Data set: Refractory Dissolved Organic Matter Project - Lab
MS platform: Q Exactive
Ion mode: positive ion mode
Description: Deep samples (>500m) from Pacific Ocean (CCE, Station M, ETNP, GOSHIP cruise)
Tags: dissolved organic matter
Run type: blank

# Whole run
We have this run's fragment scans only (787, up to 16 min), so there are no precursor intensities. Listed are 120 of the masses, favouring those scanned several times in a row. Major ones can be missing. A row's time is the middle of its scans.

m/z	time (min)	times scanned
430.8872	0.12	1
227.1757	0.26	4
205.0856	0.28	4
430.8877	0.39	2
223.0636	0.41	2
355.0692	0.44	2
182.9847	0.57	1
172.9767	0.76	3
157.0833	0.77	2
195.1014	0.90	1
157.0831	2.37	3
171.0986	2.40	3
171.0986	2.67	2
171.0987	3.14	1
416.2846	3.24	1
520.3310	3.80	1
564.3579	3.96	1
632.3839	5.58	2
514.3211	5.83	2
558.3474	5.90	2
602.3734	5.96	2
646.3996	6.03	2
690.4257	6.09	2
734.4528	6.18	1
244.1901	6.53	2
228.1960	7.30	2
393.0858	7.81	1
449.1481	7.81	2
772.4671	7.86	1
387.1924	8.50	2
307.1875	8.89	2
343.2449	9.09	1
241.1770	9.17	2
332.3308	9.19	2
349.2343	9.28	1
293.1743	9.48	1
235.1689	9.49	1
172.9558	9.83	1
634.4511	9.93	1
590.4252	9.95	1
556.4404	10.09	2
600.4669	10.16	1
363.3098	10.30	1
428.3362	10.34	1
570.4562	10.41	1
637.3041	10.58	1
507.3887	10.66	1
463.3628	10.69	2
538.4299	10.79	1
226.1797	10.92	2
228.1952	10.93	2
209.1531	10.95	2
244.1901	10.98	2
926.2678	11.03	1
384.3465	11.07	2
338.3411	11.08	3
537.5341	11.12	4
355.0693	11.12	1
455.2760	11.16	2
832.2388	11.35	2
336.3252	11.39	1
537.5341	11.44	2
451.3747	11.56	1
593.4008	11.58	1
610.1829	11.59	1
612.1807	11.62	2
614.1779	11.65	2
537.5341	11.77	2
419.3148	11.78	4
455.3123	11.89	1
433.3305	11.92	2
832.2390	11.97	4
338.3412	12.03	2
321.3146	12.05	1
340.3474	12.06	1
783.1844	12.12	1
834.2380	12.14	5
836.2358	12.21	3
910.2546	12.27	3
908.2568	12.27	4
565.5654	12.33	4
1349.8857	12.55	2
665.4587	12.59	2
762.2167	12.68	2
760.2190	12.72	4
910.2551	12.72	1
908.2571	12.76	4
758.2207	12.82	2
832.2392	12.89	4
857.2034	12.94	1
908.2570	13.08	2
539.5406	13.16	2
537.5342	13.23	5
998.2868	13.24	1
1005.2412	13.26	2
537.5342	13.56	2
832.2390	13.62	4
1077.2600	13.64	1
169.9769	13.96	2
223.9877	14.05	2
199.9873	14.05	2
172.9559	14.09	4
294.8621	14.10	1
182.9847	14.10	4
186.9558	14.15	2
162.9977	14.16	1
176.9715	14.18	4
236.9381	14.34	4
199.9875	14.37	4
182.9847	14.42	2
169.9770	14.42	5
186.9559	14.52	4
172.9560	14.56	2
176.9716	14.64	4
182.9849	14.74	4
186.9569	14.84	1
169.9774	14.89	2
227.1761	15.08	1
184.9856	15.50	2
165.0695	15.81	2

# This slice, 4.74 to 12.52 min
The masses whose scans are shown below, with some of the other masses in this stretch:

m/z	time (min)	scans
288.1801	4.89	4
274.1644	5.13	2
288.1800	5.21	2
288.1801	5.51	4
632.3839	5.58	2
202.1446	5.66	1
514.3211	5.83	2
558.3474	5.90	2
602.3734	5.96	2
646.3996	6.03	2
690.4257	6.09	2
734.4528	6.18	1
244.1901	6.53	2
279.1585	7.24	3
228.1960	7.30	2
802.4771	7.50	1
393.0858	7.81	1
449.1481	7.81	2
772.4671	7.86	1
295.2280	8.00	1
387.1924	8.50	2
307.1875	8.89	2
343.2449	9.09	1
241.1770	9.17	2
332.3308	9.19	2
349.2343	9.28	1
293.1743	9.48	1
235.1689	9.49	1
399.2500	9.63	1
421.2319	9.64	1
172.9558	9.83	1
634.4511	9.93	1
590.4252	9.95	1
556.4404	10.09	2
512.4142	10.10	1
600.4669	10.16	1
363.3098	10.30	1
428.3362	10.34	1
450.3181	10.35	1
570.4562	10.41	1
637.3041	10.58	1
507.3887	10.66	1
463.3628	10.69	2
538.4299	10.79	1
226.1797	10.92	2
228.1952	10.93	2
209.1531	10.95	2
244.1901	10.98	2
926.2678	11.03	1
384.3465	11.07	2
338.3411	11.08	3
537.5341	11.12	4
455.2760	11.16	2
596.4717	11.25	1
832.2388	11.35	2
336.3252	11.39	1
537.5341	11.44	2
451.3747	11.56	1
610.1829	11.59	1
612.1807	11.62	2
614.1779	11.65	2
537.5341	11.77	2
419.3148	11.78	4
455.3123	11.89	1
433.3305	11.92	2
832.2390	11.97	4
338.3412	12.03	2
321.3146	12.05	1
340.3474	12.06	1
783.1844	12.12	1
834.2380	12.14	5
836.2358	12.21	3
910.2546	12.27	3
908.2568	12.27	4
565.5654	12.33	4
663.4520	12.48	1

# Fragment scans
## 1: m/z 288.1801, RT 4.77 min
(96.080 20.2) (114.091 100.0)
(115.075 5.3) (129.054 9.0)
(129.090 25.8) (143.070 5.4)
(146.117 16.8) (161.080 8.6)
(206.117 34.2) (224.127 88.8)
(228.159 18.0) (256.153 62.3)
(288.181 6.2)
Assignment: C14H26NO5+; most likely C14H25NO5 as [M+H]+. No structure assigned. Estimated probability 0.99. Likely class: Fatty Acyls.
Annotated peaks:
- 96.080 C6H10N+
- 114.091 C6H12NO+
- 115.075 C6H11O2+
- 129.054 C6H9O3+
- 129.090 C7H13O2+
- 143.070 C7H11O3+
- 146.117 C7H16NO2+
- 161.080 C7H13O4+
- 206.117 C12H16NO2+
- 224.127 C12H18NO3+
- 228.159 C12H22NO3+ (C2H4O2 lost)
- 256.153 C13H22NO4+ (CH4O lost)
- 288.181 C14H26NO5+ precursor
Candidates for C14H25NO5 [M+H]+, with the chance of each:
- COC(=O)CCCCCNC(=O)CCCCCC(=O)O (in silico), p=10%
- COC(=O)CCCCCNC(=O)CCCCC(=O)OC (in silico), p=5%
- not listed, p=85%

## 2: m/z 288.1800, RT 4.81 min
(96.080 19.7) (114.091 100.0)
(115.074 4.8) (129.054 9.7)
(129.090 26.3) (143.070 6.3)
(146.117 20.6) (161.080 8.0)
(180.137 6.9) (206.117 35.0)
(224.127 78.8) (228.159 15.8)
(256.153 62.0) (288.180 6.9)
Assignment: C14H26NO5+; most likely C14H25NO5 as [M+H]+. No structure assigned. Estimated probability 1.00. Likely class: Fatty Acyls.
Annotated peaks:
- 96.080 C6H10N+
- 114.091 C6H12NO+
- 115.074 C6H11O2+
- 129.054 C6H9O3+
- 129.090 C7H13O2+
- 143.070 C7H11O3+
- 146.117 C7H16NO2+
- 161.080 C7H13O4+
- 180.137 C11H18NO+
- 206.117 C12H16NO2+
- 224.127 C12H18NO3+
- 228.159 C12H22NO3+ (C2H4O2 lost)
- 256.153 C13H22NO4+ (CH4O lost)
- 288.180 C14H26NO5+ precursor
Candidates for C14H25NO5 [M+H]+, with the chance of each:
- COC(=O)CCCCCNC(=O)CCCCCC(=O)O (in silico), p=10%
- COC(=O)CCCCCNC(=O)CCCCC(=O)OC (in silico), p=5%
- not listed, p=85%

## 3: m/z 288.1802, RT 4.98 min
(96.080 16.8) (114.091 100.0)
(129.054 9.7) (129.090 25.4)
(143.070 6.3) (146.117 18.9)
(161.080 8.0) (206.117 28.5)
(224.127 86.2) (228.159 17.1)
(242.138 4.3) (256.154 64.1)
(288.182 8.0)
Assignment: C14H26NO5+; most likely C14H25NO5 as [M+H]+. No structure assigned. Estimated probability 0.99. Likely class: Fatty Acyls.
Annotated peaks:
- 96.080 C6H10N+
- 114.091 C6H12NO+
- 129.054 C6H9O3+
- 129.090 C7H13O2+
- 143.070 C7H11O3+
- 146.117 C7H16NO2+
- 161.080 C7H13O4+
- 206.117 C12H16NO2+
- 224.127 C12H18NO3+
- 228.159 C12H22NO3+ (C2H4O2 lost)
- 242.138 C12H20NO4+ (C2H6O lost)
- 256.154 C13H22NO4+ (CH4O lost)
- 288.182 C14H26NO5+ precursor
Candidates for C14H25NO5 [M+H]+, with the chance of each:
- COC(=O)CCCCCNC(=O)CCCCCC(=O)O (in silico), p=10%
- COC(=O)CCCCCNC(=O)CCCCC(=O)OC (in silico), p=5%
- not listed, p=85%

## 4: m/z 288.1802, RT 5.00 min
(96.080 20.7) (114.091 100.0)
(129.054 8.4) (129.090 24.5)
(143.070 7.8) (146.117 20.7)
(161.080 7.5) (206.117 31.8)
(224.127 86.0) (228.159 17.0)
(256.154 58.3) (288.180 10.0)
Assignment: C14H26NO5+; most likely C14H25NO5 as [M+H]+. No structure assigned. Estimated probability 1.00. Likely class: Fatty Acyls.
Annotated peaks:
- 96.080 C6H10N+
- 114.091 C6H12NO+
- 129.054 C6H9O3+
- 129.090 C7H13O2+
- 143.070 C7H11O3+
- 146.117 C7H16NO2+
- 161.080 C7H13O4+
- 206.117 C12H16NO2+
- 224.127 C12H18NO3+
- 228.159 C12H22NO3+ (C2H4O2 lost)
- 256.154 C13H22NO4+ (CH4O lost)
- 288.180 C14H26NO5+ precursor
Candidates for C14H25NO5 [M+H]+, with the chance of each:
- COC(=O)CCCCCNC(=O)CCCCCC(=O)O (in silico), p=10%
- COC(=O)CCCCCNC(=O)CCCCC(=O)OC (in silico), p=5%
- not listed, p=85%

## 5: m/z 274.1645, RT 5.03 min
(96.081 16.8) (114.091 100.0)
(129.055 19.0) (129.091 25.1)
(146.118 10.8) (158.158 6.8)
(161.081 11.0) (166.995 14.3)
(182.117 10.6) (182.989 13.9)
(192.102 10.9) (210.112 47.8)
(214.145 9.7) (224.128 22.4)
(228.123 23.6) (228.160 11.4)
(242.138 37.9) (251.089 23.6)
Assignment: C13H24NO5+; most likely C13H23NO5 as [M+H]+. No structure assigned. Estimated probability 0.94. Likely class: Fatty Acyls.
Annotated peaks:
- 96.081 C6H10N+
- 114.091 C6H12NO+
- 129.055 C6H9O3+
- 129.091 C7H13O2+
- 146.118 C7H16NO2+
- 182.117 C10H16NO2+ (C3H8O3 lost)
- 192.102 C11H14NO2+
- 210.112 C11H16NO3+
- 228.123 C11H18NO4+ (C2H6O lost)
- 242.138 C12H20NO4+ (CH4O lost)
Candidates for C13H23NO5 [M+H]+, with the chance of each:
- 6-[(6-methoxy-6-oxohexyl)amino]-6-oxohexanoic acid, COC(=O)CCCCCNC(=O)CCCCC(=O)O, p=17%
- O=C(O)CCCCCNC(=O)CCCCCC(=O)O (in silico), p=4%
- not listed, p=79%

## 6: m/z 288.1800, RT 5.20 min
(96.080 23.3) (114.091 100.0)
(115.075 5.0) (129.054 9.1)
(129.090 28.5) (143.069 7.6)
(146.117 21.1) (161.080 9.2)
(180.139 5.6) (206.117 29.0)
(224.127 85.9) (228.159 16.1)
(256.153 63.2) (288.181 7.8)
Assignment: C14H26NO5+; most likely C14H25NO5 as [M+H]+. No structure assigned. Estimated probability 1.00. Likely class: Fatty Acyls.
Annotated peaks:
- 96.080 C6H10N+
- 114.091 C6H12NO+
- 115.075 C6H11O2+
- 129.054 C6H9O3+
- 129.090 C7H13O2+
- 143.069 C7H11O3+
- 146.117 C7H16NO2+
- 161.080 C7H13O4+
- 206.117 C12H16NO2+
- 224.127 C12H18NO3+
- 228.159 C12H22NO3+ (C2H4O2 lost)
- 256.153 C13H22NO4+ (CH4O lost)
- 288.181 C14H26NO5+ precursor
Candidates for C14H25NO5 [M+H]+, with the chance of each:
- COC(=O)CCCCCNC(=O)CCCCCC(=O)O (in silico), p=10%
- COC(=O)CCCCCNC(=O)CCCCC(=O)OC (in silico), p=5%
- not listed, p=85%

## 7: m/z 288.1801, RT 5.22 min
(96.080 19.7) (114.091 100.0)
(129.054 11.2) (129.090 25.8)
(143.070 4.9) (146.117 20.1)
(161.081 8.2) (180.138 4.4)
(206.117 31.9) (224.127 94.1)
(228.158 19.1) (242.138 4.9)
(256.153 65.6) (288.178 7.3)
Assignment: C14H26NO5+; most likely C14H25NO5 as [M+H]+. No structure assigned. Estimated probability 1.00. Likely class: Fatty Acyls.
Annotated peaks:
- 96.080 C6H10N+
- 114.091 C6H12NO+
- 129.054 C6H9O3+
- 129.090 C7H13O2+
- 143.070 C7H11O3+
- 146.117 C7H16NO2+
- 161.081 C7H13O4+
- 180.138 C11H18NO+
- 206.117 C12H16NO2+
- 224.127 C12H18NO3+
- 228.158 C12H22NO3+ (C2H4O2 lost)
- 242.138 C12H20NO4+ (C2H6O lost)
- 256.153 C13H22NO4+ (CH4O lost)
- 288.178 C14H26NO5+ precursor
Candidates for C14H25NO5 [M+H]+, with the chance of each:
- COC(=O)CCCCCNC(=O)CCCCCC(=O)O (in silico), p=10%
- COC(=O)CCCCCNC(=O)CCCCC(=O)OC (in silico), p=5%
- not listed, p=85%

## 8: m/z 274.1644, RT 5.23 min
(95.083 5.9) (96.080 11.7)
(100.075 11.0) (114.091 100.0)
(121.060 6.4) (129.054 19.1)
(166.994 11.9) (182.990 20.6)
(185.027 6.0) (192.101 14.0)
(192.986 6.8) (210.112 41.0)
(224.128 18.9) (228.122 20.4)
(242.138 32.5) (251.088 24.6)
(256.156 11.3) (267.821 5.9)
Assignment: C13H24NO5+; most likely C13H23NO5 as [M+H]+. No structure assigned. Estimated probability 0.72.
Annotated peaks:
- 96.080 C6H10N+
- 100.075 C5H10NO+
- 114.091 C6H12NO+
- 129.054 C6H9O3+
- 192.101 C11H14NO2+
- 210.112 C11H16NO3+
- 224.128 C12H18NO3+
- 228.122 C11H18NO4+ (C2H6O lost)
- 242.138 C12H20NO4+ (CH4O lost)
Candidates for C13H23NO5 [M+H]+, with the chance of each:
- 6-[(6-methoxy-6-oxohexyl)amino]-6-oxohexanoic acid, COC(=O)CCCCCNC(=O)CCCCC(=O)O, p=46%
- 5-[(6-ethoxy-6-oxohexyl)amino]-5-oxopentanoic acid, CCOC(=O)CCCCCNC(=O)CCCC(=O)O, p=8%
- COC(=O)C1C(C)OC(C)(C)N1C(=O)OC(C)(C)C, p=4%
- not listed, p=42%

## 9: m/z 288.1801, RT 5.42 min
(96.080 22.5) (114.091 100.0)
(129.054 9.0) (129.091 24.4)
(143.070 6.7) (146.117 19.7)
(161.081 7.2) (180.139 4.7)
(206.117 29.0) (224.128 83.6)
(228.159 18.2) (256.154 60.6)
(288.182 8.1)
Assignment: C14H26NO5+; most likely C14H25NO5 as [M+H]+. No structure assigned. Estimated probability 1.00. Likely class: Fatty Acyls.
Annotated peaks:
- 96.080 C6H10N+
- 114.091 C6H12NO+
- 129.054 C6H9O3+
- 129.091 C7H13O2+
- 143.070 C7H11O3+
- 146.117 C7H16NO2+
- 161.081 C7H13O4+
- 206.117 C12H16NO2+
- 224.128 C12H18NO3+
- 228.159 C12H22NO3+ (C2H4O2 lost)
- 256.154 C13H22NO4+ (CH4O lost)
- 288.182 C14H26NO5+ precursor
Candidates for C14H25NO5 [M+H]+, with the chance of each:
- COC(=O)CCCCCNC(=O)CCCCCC(=O)O (in silico), p=10%
- COC(=O)CCCCCNC(=O)CCCCC(=O)OC (in silico), p=5%
- not listed, p=85%

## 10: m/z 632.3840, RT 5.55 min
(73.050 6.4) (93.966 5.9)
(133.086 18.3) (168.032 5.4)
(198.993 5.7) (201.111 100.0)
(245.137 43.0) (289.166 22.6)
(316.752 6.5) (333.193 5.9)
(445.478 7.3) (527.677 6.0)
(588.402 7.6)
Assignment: Ion formula C28H58NO14+; adduct and structure open. Estimated probability 0.93.
Annotated peaks:
- 133.086 C6H13O3+
- 201.111 C10H17O4+
- 245.137 C12H21O5+
- 289.166 C17H23NO3+•

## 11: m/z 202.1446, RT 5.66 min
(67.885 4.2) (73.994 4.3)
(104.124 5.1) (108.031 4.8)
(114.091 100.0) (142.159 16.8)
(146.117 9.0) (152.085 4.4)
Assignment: C10H20NO3+; most likely C10H19NO3 as [M+H]+. No structure assigned. Estimated probability 0.84.
Annotated peaks:
- 114.091 C6H12NO+ (C4H8O2 lost)
- 146.117 C7H16NO2+ (C3H4O lost)

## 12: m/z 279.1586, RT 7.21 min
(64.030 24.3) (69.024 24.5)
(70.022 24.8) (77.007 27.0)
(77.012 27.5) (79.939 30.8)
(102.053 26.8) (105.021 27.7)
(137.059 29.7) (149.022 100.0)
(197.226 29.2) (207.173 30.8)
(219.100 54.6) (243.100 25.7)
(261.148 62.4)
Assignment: Ion formula C16H23O4+; adduct and structure open. Estimated probability 0.98.
Annotated peaks:
- 64.030 C5H4+•
- 137.059 C8H9O2+
- 149.022 C8H5O3+
- 207.173 C14H23O+ (C2O3 lost)
- 219.100 C13H15O3+ (C3H8O lost)
- 261.148 C16H21O3+ (H2O lost)

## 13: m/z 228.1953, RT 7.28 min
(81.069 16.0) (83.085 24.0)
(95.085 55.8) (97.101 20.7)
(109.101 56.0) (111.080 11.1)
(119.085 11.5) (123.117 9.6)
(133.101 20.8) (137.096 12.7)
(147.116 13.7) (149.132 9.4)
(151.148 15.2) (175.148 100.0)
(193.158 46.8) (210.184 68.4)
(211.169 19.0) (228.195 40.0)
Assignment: Ion formula C13H26NO2+; adduct and structure open. Estimated probability 1.00. Likely class: Fatty Acyls.
Annotated peaks:
- 81.069 C6H9+
- 83.085 C6H11+
- 95.085 C7H11+
- 97.101 C7H13+
- 109.101 C8H13+
- 111.080 C7H11O+
- 119.085 C9H11+
- 123.117 C9H15+
- 133.101 C10H13+
- 147.116 C11H15+
- 149.132 C11H17+
- 151.148 C11H19+ (C2H7NO2 lost)
- 175.148 C13H19+ (2 H2O + NH3 lost)
- 193.158 C13H21O+ (H2O + NH3 lost)
- 210.184 C13H24NO+ (H2O lost)
- 211.169 C13H23O2+ (NH3 lost)
- 228.195 C13H26NO2+ precursor

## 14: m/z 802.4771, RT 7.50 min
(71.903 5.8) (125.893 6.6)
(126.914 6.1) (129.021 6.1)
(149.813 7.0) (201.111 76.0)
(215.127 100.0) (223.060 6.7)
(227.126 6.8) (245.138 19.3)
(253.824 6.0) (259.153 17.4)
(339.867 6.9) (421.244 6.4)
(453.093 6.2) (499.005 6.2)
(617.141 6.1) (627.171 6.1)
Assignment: C37H72NO17+; most likely C37H68O17 as [M+NH4]+. No structure assigned. Estimated probability 0.74.
Annotated peaks:
- 201.111 C10H17O4+
- 215.127 C11H19O4+
- 223.060 C11H11O5+
- 227.126 C12H19O4+
- 245.138 C12H21O5+
- 259.153 C13H23O5+
Candidates for C37H68O17 [M+NH4]+, with the chance of each:
- O=C(O)CCCCCCCC(=O)OCCOCCOCCOCCOCCOCCOCCOCCOCCOCCOC(=O)CCCCCCC(=O)O (in silico), p=20%
- not listed, p=80%

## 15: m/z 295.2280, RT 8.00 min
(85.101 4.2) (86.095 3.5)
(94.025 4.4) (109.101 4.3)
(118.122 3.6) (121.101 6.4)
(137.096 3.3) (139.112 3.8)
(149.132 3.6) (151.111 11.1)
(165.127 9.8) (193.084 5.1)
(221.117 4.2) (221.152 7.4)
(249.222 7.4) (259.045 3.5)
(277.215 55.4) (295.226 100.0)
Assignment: Losses from the precursor: CH2O2 to 249.222. By mass alone: 165.127 C11H17O+, 151.111 C10H15O+, 149.132 C11H17+, 137.096 C9H13O+, 121.101 C9H13+, 109.101 C8H13+, 85.101 C6H13+.

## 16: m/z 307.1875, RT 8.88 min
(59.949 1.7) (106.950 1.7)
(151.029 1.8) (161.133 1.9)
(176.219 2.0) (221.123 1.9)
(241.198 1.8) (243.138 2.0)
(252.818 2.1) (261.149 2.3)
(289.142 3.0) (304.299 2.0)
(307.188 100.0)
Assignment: Ion formula C16H28NaO4+; adduct and structure open. This ion alone may not settle the call.

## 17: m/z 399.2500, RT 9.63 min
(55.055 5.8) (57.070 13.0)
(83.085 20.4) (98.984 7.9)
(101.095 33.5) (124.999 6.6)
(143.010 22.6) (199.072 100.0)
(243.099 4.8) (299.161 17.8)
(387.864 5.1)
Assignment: [M+H]+, C18H39O7P, CCCCOCCOP(=O)(OCCOCCCC)OCCOCCCC, Tri(butoxyethyl)phosphate [level 2]. (Organic phosphoric acids and derivatives).
Annotated peaks:
- 57.070 C4H9+
- 83.085 C6H11+
- 98.984 H4O4P+
- 101.095 C6H13O+
- 124.999 C2H6O4P+
- 143.010 C2H8O5P+
- 199.072 C6H16O5P+
- 243.099 C8H20O6P+
- 299.161 C12H28O6P+

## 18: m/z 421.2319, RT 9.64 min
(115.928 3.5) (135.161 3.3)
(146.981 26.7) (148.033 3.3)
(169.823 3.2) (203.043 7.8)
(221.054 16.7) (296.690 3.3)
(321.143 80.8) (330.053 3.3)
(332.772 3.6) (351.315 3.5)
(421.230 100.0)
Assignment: Elutes with scan 17, and together they fit one molecule, C18H39O7P, as [M+H]+ there and [M+Na]+ here. So this ion is probably C18H39NaO7P+.
Annotated peaks:
- 146.981 C2H5NaO4P+
- 203.043 C6H13NaO4P+
- 221.054 C6H15NaO5P+
- 321.143 C12H27NaO6P+
- 421.230 C18H39NaO7P+ precursor
Candidates for C18H39O7P [M+Na]+, with the chance of each:
- Tri(butoxyethyl)phosphate, CCCCOCCOP(=O)(OCCOCCCC)OCCOCCCC, p=17%
- not listed, p=83%

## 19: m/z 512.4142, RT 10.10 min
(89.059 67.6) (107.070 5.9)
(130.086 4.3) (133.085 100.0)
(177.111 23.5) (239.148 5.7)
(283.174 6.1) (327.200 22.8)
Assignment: C26H58NO8+; most likely C26H54O8 as [M+NH4]+. No structure assigned. Estimated probability 0.95. Likely class: Organooxygen compounds.
Annotated peaks:
- 89.059 C4H9O2+
- 107.070 C4H11O3+
- 133.085 C6H13O3+
- 177.111 C8H17O4+
- 239.148 C10H23O6+
- 283.174 C12H27O7+
- 327.200 C14H31O8+

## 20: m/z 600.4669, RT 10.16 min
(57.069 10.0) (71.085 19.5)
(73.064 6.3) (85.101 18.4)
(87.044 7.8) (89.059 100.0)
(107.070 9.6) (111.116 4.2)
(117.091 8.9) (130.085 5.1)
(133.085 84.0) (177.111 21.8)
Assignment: Ion formula C30H66NO10+; adduct and structure open. Estimated probability 1.00. Likely class: Organooxygen compounds.
Annotated peaks:
- 57.069 C4H9+
- 71.085 C5H11+
- 73.064 C4H9O+
- 85.101 C6H13+
- 87.044 C4H7O2+
- 89.059 C4H9O2+
- 107.070 C4H11O3+
- 111.116 C8H15+
- 117.091 C6H13O2+
- 133.085 C6H13O3+
- 177.111 C8H17O4+

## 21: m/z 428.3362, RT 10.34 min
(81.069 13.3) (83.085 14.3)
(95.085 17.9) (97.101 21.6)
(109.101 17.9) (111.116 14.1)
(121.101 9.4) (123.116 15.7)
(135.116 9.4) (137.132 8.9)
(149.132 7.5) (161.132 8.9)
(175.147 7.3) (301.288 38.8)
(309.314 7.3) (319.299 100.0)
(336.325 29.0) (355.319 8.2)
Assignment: Ion formula C24H46NO5+; adduct and structure open. Estimated probability 0.96.
Annotated peaks:
- 81.069 C6H9+
- 83.085 C6H11+
- 95.085 C7H11+
- 97.101 C7H13+
- 109.101 C8H13+
- 111.116 C8H15+
- 121.101 C9H13+
- 123.116 C9H15+
- 135.116 C10H15+
- 137.132 C10H17+
- 149.132 C11H17+
- 161.132 C12H17+
- 175.147 C13H19+
- 301.288 C22H37+
- 309.314 C21H41O+
- 319.299 C22H39O+
- 336.325 C22H42NO+ (C2H4O4 lost)
- 355.319 C22H43O3+ (C2H3NO2 lost)

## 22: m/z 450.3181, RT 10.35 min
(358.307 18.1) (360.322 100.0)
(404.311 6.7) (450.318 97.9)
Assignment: Ion formula C24H45NNaO5+; adduct and structure open. This ion alone may not settle the call. Estimated probability 0.94.
Annotated peaks:
- 358.307 C22H41NNaO+ (C2H4O4 lost)
- 360.322 C22H43NNaO+ (C2H2O4 lost)
- 404.311 C23H43NNaO3+ (CH2O2 lost)
- 450.318 C24H45NNaO5+ precursor

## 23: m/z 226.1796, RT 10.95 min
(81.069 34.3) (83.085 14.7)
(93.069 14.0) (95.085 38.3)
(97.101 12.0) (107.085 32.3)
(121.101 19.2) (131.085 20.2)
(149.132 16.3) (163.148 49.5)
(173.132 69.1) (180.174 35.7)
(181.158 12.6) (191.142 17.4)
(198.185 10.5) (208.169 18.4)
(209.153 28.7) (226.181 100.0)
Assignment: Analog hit: Brassylic acid | O=C(O)CCCCCCCCCCCC(=O)O | [M+H-H2O]+ | delta -0.9840 | +HN -O. 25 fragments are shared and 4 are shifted. That gives C13H24NO2+. The link is tentative.
Annotated peaks:
- 81.069 C6H9+
- 83.085 C6H11+
- 93.069 C7H9+
- 95.085 C7H11+
- 97.101 C7H13+
- 107.085 C8H11+
- 121.101 C9H13+
- 131.085 C10H11+
- 149.132 C11H17+ (C2H7NO2 lost)
- 163.148 C12H19+ (CH5NO2 lost)
- 173.132 C13H17+ (2 H2O + NH3 lost)
- 180.174 C12H22N+ (CH2O2 lost)
- 181.158 C12H21O+ (CH3NO lost)
- 191.142 C13H19O+ (H2O + NH3 lost)
- 208.169 C13H22NO+ (H2O lost)
- 209.153 C13H21O2+ (NH3 lost)
- 226.181 C13H24NO2+ precursor

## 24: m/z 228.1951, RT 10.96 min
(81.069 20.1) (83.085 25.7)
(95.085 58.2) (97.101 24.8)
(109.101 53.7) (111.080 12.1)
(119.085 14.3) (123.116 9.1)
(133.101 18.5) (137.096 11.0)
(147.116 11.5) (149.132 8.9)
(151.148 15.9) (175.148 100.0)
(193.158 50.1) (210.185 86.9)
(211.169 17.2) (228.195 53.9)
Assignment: Ion formula C13H26NO2+; adduct and structure open. Estimated probability 1.00. Likely class: Fatty Acyls.
Annotated peaks:
- 81.069 C6H9+
- 83.085 C6H11+
- 95.085 C7H11+
- 97.101 C7H13+
- 109.101 C8H13+
- 111.080 C7H11O+
- 119.085 C9H11+
- 123.116 C9H15+
- 133.101 C10H13+
- 147.116 C11H15+
- 149.132 C11H17+
- 151.148 C11H19+ (C2H7NO2 lost)
- 175.148 C13H19+ (2 H2O + NH3 lost)
- 193.158 C13H21O+ (H2O + NH3 lost)
- 210.185 C13H24NO+ (H2O lost)
- 211.169 C13H23O2+ (NH3 lost)
- 228.195 C13H26NO2+ precursor

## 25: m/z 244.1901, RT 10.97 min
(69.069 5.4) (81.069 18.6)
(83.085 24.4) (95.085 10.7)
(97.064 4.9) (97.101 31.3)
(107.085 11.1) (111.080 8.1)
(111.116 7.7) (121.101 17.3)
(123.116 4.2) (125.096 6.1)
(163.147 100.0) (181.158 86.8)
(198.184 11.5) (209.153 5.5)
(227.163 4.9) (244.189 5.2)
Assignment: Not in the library, but it fragments like Brassylic acid (O=C(O)CCCCCCCCCCCC(=O)O) offset by -0.9840 = +HN -O. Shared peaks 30, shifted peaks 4. So [M+H]+ of C13H25NO3. Reads as O replaced by NH (such as acid to amide). Treat the relationship as a lead only.
Annotated peaks:
- 69.069 C5H9+
- 81.069 C6H9+
- 83.085 C6H11+
- 95.085 C7H11+
- 97.064 C6H9O+
- 97.101 C7H13+
- 107.085 C8H11+
- 111.080 C7H11O+
- 121.101 C9H13+
- 123.116 C9H15+
- 125.096 C8H13O+
- 163.147 C12H19+
- 181.158 C12H21O+ (CH5NO2 lost)
- 198.184 C12H24NO+ (CH2O2 lost)
- 209.153 C13H21O2+ (H2O + NH3 lost)
- 227.163 C13H23O3+ (NH3 lost)
- 244.189 C13H26NO3+ precursor

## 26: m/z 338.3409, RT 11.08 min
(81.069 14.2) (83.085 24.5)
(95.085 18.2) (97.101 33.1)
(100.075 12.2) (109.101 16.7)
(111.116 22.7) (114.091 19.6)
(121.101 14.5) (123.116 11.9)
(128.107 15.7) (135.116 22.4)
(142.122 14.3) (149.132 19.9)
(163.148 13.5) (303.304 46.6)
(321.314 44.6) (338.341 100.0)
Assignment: Ion formula C22H44NO+; adduct and structure open. Estimated probability 1.00. Likely class: Fatty Acyls.
Annotated peaks:
- 81.069 C6H9+
- 83.085 C6H11+
- 95.085 C7H11+
- 97.101 C7H13+
- 100.075 C5H10NO+
- 109.101 C8H13+
- 111.116 C8H15+
- 114.091 C6H12NO+
- 121.101 C9H13+
- 123.116 C9H15+
- 128.107 C7H14NO+
- 135.116 C10H15+
- 142.122 C8H16NO+
- 149.132 C11H17+
- 163.148 C12H19+
- 303.304 C22H39+ (H2O + NH3 lost)
- 321.314 C22H41O+ (NH3 lost)
- 338.341 C22H44NO+ precursor

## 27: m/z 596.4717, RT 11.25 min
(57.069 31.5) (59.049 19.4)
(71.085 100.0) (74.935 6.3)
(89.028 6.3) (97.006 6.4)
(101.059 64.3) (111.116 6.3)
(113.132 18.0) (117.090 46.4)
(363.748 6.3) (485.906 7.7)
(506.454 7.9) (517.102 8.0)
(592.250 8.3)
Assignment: Formula candidates: C31H66NO9+ 0.68. Assuming C31H66NO9+: assigned ions: 117.090 C6H13O2+, 113.132 C8H17+, 111.116 C8H15+, 101.059 C5H9O2+, 71.085 C5H11+, 59.049 C3H7O+, 57.069 C4H9+.

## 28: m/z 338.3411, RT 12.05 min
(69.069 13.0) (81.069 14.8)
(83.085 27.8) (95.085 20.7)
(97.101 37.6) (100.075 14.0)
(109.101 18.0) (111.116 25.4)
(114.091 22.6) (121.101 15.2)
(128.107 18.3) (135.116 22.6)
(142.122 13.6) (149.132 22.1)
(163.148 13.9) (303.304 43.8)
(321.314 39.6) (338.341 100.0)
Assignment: C22H44NO+; most likely C22H43NO as [M+H]+. No structure assigned. Estimated probability 0.98. Likely class: Fatty Acyls.
Annotated peaks:
- 69.069 C5H9+
- 81.069 C6H9+
- 83.085 C6H11+
- 95.085 C7H11+
- 97.101 C7H13+
- 100.075 C5H10NO+
- 109.101 C8H13+
- 111.116 C8H15+
- 114.091 C6H12NO+
- 121.101 C9H13+
- 128.107 C7H14NO+
- 135.116 C10H15+
- 142.122 C8H16NO+
- 149.132 C11H17+
- 163.148 C12H19+
- 303.304 C22H39+ (H2O + NH3 lost)
- 321.314 C22H41O+ (NH3 lost)
- 338.341 C22H44NO+ precursor

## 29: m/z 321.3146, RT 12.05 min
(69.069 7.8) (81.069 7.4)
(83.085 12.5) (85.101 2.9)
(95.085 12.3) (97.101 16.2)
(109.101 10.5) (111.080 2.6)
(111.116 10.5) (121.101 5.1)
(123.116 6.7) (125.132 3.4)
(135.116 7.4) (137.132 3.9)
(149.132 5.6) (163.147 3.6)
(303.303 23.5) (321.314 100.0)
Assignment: Comes out with scan 28, and together they fit one molecule, C22H43NO, as [M+H]+ there and [M+H-NH3]+ here. That would make the ion C22H41O+.
Annotated peaks:
- 69.069 C5H9+
- 81.069 C6H9+
- 83.085 C6H11+
- 85.101 C6H13+
- 95.085 C7H11+
- 97.101 C7H13+
- 109.101 C8H13+
- 111.080 C7H11O+
- 111.116 C8H15+
- 121.101 C9H13+
- 123.116 C9H15+
- 125.132 C9H17+
- 135.116 C10H15+
- 137.132 C10H17+
- 149.132 C11H17+
- 163.147 C12H19+
- 303.303 C22H39+ (H2O lost)
- 321.314 C22H41O+ precursor

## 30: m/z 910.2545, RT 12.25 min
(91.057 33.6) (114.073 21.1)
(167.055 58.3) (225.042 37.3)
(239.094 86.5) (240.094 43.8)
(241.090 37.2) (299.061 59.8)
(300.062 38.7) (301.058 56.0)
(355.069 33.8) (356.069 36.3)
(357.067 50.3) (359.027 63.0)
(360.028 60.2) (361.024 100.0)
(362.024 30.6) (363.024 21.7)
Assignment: No confident match or formula.

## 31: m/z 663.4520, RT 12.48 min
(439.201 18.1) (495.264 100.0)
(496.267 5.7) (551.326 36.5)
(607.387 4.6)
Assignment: Level 2: Tris(2,4-di-tert-butylphenyl)phosphate | C42H63O4P | [M+H]+ | CC(C)(C)c1ccc(OP(=O)(Oc2ccc(C(C)(C)C)cc2C(C)(C)C)Oc2ccc(C(C)(C)C)cc2C(C)(C)C)c(C(C)(C)C)c1. (Organic acids and derivatives > Organic phosphoric acids and derivatives).
Annotated peaks:
- 439.201 C26H32O4P+
- 495.264 C30H40O4P+
- 551.326 C34H48O4P+
- 607.387 C38H56O4P+ (C4H8 lost)

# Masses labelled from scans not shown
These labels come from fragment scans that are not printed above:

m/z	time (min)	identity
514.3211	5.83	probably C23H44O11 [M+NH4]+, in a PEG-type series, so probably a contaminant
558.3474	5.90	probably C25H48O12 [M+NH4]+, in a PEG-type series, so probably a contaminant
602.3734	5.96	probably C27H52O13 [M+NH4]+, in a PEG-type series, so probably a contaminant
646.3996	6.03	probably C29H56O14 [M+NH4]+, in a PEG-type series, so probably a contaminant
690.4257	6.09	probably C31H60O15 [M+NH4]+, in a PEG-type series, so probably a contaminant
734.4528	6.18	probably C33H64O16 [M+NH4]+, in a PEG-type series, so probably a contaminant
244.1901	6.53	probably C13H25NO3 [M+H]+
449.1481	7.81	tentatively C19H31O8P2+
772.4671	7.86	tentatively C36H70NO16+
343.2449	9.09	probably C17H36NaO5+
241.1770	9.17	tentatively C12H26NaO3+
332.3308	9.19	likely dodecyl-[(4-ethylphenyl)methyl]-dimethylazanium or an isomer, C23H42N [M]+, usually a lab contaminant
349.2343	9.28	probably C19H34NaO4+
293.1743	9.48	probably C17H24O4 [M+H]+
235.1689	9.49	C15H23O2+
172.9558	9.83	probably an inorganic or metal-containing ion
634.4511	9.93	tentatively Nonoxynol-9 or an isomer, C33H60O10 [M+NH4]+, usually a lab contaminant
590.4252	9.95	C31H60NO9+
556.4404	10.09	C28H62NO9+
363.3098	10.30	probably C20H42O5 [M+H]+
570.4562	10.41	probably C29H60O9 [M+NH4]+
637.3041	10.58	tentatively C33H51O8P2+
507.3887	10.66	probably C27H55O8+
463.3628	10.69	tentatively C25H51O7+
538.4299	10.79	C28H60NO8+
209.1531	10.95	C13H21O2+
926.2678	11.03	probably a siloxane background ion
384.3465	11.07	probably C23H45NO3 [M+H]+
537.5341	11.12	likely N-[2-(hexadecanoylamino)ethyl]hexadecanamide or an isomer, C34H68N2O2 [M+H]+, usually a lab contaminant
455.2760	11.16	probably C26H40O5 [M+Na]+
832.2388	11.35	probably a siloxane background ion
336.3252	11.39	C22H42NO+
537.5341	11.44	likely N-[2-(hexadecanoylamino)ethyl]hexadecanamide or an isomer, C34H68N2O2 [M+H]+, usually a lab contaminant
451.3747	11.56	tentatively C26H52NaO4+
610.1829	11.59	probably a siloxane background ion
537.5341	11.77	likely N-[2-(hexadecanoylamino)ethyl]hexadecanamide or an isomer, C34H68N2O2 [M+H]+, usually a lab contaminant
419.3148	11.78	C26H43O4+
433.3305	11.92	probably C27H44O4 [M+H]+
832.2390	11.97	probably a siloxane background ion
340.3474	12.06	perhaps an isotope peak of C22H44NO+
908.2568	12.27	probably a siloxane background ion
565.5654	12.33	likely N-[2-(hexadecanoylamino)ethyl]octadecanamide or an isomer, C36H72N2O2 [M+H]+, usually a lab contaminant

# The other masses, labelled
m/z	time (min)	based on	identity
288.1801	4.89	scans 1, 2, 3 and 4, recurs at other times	probably C14H25NO5 [M+H]+ (perhaps background, or a peak's tail)
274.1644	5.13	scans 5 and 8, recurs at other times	probably C13H23NO5 [M+H]+ (perhaps background, or a peak's tail)
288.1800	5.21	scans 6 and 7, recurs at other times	probably C14H25NO5 [M+H]+ (perhaps background, or a peak's tail)
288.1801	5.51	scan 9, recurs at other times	probably C14H25NO5 [M+H]+ (perhaps background, or a peak's tail)
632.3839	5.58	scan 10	C28H58NO14+
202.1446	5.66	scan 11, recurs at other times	probably C10H19NO3 [M+H]+ (perhaps background, or a peak's tail)
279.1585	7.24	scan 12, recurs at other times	C16H23O4+ (perhaps background, or a peak's tail)
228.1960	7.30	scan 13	C13H26NO2+
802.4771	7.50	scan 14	probably C37H68O17 [M+NH4]+
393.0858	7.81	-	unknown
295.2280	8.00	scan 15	unknown
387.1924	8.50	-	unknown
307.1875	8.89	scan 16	probably C16H28NaO4+
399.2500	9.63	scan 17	putatively Tri(butoxyethyl)phosphate, C18H39O7P [M+H]+, usually a lab contaminant
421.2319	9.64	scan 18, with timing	probably [M+Na]+ of the molecule that gives 399.2500 (putatively Tri(butoxyethyl)phosphate), usually a lab contaminant
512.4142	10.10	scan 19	probably C26H54O8 [M+NH4]+
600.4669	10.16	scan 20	C30H66NO10+
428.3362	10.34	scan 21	C24H46NO5+
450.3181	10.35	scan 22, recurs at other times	probably C24H45NNaO5+ (perhaps background, or a peak's tail)
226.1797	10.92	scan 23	C13H24NO2+
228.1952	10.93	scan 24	C13H26NO2+
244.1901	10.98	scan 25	probably C13H25NO3 [M+H]+
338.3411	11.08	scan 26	C22H44NO+
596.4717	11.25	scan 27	unknown
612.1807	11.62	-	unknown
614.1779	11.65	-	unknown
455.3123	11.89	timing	probably [M+Na]+ of the molecule that gives 433.3305 (C27H44O4)
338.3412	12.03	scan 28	probably C22H43NO [M+H]+
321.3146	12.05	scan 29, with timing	probably [M+H-NH3]+ of the molecule that gives 338.3412 (C22H43NO)
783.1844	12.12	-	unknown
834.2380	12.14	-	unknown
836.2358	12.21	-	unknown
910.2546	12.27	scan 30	unknown
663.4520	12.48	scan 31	putatively Tris(2,4-di-tert-butylphenyl)phosphate, C42H63O4P [M+H]+, usually a lab contaminant

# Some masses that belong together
- At 9.63 min, 2 masses probably come from one molecule, putatively Tri(butoxyethyl)phosphate (C18H39O7P), usually a lab contaminant: 399.2500 [M+H]+ and 421.2319 [M+Na]+.
- At 11.92 min, 2 masses probably come from one molecule, C27H44O4: 433.3305 [M+H]+ and 455.3123 [M+Na]+.
- At 12.03 min, 2 masses probably come from one molecule, C22H43NO: 338.3412 [M+H]+ and 321.3146 [M+H-NH3]+.